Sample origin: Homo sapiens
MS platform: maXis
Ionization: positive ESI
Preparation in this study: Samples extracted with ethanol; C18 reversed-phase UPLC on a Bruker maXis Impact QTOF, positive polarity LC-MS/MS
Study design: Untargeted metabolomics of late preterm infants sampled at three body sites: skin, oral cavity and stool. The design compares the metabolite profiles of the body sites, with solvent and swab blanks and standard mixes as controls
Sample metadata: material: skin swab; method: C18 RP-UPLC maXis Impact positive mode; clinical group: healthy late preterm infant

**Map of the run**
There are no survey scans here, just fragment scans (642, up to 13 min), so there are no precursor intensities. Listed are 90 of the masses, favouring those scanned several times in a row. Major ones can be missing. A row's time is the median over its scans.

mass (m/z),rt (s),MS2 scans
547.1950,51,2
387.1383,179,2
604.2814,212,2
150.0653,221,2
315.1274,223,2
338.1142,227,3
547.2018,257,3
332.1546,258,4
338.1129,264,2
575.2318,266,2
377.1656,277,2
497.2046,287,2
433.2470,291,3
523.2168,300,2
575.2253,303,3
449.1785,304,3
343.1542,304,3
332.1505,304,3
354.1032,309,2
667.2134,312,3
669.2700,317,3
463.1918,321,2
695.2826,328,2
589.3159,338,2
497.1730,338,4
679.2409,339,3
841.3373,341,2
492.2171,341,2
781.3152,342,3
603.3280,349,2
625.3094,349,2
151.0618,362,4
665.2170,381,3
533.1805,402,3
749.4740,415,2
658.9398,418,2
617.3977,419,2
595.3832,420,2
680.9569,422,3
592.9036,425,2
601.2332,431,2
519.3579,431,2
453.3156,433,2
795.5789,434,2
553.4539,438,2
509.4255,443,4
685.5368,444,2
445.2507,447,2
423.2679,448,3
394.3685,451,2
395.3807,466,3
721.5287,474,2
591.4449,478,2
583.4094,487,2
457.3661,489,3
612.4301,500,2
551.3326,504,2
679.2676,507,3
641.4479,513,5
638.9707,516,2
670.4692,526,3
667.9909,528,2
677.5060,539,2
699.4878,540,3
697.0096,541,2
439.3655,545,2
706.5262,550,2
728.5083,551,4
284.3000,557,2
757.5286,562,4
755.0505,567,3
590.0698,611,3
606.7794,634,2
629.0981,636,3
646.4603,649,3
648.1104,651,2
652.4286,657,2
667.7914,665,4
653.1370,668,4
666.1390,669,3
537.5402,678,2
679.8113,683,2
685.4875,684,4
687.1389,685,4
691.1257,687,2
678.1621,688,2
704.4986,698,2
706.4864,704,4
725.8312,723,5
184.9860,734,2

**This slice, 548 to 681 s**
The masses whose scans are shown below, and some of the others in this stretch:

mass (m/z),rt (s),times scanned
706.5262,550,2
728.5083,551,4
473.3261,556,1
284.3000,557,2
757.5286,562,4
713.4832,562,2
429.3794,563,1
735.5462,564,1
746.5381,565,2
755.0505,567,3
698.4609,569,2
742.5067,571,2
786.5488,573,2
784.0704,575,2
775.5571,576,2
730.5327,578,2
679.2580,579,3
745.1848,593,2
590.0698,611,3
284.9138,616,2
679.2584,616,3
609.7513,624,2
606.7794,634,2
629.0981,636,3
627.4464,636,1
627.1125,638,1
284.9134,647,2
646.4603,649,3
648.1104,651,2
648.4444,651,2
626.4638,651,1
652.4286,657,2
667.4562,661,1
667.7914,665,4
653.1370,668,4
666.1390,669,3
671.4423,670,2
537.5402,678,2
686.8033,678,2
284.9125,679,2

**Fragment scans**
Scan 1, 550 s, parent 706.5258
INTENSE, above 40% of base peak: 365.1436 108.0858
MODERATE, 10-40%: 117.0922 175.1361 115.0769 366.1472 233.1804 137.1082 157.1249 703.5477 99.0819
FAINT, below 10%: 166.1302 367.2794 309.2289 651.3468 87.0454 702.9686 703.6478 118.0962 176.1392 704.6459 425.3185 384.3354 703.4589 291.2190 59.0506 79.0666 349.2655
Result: Ion formula probably C41H73NO6P+. Another ion of the same compound would help confirm this.

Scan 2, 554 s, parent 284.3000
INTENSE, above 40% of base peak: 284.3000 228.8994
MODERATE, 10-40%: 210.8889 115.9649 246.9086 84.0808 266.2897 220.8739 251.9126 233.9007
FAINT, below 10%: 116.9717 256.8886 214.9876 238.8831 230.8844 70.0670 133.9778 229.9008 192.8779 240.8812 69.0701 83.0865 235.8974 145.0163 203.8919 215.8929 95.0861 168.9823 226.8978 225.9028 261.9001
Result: Likely inorganic or metal-containing ion. This scan alone may not settle the call.

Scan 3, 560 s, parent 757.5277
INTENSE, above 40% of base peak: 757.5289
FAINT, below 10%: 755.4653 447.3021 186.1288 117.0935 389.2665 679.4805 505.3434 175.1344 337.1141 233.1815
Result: Ion formula probably C42H75N2NaO6P+. Another ion of the same compound would help confirm this.
Peak formulas, by exact mass:
- 186.1288 C13H16N+
- 679.4805 C36H69N2NaO6P+ (C6H6 lost)
- 757.5289 C42H75N2NaO6P+ (precursor)

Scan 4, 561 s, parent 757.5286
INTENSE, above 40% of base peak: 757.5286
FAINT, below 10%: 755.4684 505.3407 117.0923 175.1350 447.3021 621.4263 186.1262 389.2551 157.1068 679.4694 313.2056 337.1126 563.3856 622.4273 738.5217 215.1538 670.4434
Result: Ion formula probably C42H75N2NaO6P+. Another ion of the same compound would help confirm this.
Peak formulas, by exact mass:
- 117.0923 C6H13O2+
- 757.5286 C42H75N2NaO6P+ (precursor)

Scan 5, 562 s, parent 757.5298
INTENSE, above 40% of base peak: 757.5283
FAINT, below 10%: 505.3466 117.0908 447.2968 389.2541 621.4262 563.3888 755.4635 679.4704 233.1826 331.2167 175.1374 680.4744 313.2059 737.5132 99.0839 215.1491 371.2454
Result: Ion formula probably C42H75N2NaO6P+. Another ion of the same compound would help confirm this.
Peak formulas, by exact mass:
- 117.0908 C6H13O2+
- 757.5283 C42H75N2NaO6P+ (precursor)

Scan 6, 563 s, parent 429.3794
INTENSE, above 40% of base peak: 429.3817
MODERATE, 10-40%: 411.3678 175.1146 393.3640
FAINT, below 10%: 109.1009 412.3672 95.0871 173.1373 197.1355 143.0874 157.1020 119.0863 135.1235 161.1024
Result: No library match. No formula scored well. Mass differences fit H2O to 411.3678. Small ions: 95.0871 C7H11+.

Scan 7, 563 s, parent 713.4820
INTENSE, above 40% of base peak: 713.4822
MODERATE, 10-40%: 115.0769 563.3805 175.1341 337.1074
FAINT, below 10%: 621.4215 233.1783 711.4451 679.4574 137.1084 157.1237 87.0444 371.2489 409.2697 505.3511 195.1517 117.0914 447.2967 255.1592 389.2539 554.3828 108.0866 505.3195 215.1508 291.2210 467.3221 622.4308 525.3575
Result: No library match. No formula scored well. Small ions: 137.1084 C8H13N2+, 87.0444 C4H7O2+.

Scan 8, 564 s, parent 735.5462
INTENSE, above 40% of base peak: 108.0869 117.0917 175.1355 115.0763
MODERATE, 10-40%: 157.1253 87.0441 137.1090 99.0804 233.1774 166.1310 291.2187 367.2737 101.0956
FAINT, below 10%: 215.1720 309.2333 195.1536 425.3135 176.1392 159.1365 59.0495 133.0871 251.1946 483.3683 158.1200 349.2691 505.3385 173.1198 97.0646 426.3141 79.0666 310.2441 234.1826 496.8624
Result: Ion formula probably C42H76N2O6P+. This scan alone may not settle the call.
Peak formulas, by exact mass:
- 59.0495 C3H7O+
- 87.0441 C4H7O2+
- 97.0646 C6H9O+
- 99.0804 C6H11O+
- 101.0956 C6H13O+
- 115.0763 C6H11O2+
- 117.0917 C6H13O2+
- 159.1365 C9H19O2+
- 426.3141 C24H45NO3P+
- 505.3385 C25H50N2O6P+

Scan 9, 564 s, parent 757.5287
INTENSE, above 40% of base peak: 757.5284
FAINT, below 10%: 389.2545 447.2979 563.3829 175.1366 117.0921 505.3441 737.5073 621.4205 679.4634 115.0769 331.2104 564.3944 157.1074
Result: Ion formula probably C42H75N2NaO6P+. Another ion of the same compound would help confirm this.
Peak formulas, by exact mass:
- 115.0769 C6H11O2+
- 117.0921 C6H13O2+
- 757.5284 C42H75N2NaO6P+ (precursor)

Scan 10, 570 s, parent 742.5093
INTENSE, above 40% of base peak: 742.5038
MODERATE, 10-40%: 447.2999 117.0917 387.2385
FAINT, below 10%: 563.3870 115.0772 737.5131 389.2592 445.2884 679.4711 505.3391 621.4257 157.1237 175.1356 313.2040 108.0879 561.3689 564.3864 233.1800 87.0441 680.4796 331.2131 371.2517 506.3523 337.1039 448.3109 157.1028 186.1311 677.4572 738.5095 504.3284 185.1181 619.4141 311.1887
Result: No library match. No formula scored well. Small ions: 115.0772 C6H11O2+, 87.0441 C4H7O2+.

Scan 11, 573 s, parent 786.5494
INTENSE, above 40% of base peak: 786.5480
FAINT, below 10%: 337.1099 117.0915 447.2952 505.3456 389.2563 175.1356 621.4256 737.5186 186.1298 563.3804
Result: Ion formula probably C44H78NNaO7P+. Another ion of the same compound would help confirm this.
Peak formulas, by exact mass:
- 117.0915 C6H13O2+
- 186.1298 C13H16N+
- 786.5480 C44H78NNaO7P+ (precursor)

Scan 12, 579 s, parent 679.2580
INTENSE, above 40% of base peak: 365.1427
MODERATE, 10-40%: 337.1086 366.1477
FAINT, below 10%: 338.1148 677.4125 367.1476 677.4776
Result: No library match. Candidate ion formulas, none certain: C33H43O15+ 0.23.

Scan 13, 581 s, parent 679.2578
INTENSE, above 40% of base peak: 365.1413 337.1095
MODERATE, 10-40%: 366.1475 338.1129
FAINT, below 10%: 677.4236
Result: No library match. Candidate ion formulas, none certain: C33H43O15+ 0.22.

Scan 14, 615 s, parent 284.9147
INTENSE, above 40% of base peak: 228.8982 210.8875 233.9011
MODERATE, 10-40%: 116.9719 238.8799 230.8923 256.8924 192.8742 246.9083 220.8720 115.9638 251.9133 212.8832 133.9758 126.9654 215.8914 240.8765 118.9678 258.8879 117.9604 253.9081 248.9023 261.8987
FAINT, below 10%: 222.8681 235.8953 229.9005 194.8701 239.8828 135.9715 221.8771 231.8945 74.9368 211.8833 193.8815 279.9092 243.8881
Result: Likely inorganic or metal-containing ion.

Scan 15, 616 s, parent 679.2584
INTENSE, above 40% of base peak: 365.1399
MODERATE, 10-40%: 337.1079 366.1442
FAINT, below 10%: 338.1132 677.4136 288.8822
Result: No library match. Candidate ion formulas, none certain: C33H43O15+ 0.35; C40H39O10+ 0.09.

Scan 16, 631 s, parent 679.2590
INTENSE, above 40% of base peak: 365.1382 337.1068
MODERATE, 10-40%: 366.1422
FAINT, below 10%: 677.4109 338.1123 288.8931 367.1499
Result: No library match. Candidate ion formulas, none certain: C33H43O15+ 0.45.

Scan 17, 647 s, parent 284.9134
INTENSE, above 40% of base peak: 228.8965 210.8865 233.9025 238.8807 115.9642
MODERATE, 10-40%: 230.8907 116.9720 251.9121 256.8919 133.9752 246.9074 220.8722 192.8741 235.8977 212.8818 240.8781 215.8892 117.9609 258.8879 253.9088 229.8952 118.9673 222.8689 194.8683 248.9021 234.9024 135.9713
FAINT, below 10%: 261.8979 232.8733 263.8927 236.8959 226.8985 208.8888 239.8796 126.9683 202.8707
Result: Likely inorganic or metal-containing ion.

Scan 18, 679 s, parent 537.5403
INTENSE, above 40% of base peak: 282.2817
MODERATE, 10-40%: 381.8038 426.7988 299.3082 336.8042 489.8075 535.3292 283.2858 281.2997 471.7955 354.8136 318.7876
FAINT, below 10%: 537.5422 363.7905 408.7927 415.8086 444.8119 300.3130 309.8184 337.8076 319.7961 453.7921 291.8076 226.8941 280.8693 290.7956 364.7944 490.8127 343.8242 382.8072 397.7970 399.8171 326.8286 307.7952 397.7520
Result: Tentatively N-[2-(hexadecanoylamino)ethyl]hexadecanamide, CCCCCCCCCCCCCCCC(=O)NCCNC(=O)CCCCCCCCCCCCCCC or a related isomer (C34H68N2O2, [M+H]+). Much of the strong signal is not assigned to this ion.

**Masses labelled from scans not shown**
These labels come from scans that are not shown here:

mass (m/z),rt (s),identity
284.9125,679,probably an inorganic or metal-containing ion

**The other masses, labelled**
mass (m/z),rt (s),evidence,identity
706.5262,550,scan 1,tentatively C41H73NO6P+
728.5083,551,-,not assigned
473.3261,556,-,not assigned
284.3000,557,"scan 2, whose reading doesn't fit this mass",not assigned
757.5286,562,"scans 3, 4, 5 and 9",tentatively C42H75N2NaO6P+
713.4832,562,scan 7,not assigned
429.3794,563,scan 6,not assigned
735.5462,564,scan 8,tentatively C42H76N2O6P+
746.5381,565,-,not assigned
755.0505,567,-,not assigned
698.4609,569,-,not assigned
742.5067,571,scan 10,not assigned
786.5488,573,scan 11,tentatively C44H78NNaO7P+
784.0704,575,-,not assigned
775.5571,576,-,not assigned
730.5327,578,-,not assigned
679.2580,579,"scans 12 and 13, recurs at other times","not assigned (perhaps background, or a peak's tail)"
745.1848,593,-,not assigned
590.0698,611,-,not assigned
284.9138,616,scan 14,probably an inorganic or metal-containing ion
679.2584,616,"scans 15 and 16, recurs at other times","not assigned (perhaps background, or a peak's tail)"
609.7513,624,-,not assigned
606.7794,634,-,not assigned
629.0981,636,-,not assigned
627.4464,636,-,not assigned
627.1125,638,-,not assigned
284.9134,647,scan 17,probably an inorganic or metal-containing ion
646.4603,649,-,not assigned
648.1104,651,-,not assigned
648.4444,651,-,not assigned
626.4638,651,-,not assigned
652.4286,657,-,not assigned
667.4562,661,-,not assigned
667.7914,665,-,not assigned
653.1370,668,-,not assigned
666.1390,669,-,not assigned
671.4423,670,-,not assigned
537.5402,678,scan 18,"tentatively N-[2-(hexadecanoylamino)ethyl]hexadecanamide or an isomer, C34H68N2O2 [M+H]+ (the spectrum may be mixed), usually a lab contaminant"
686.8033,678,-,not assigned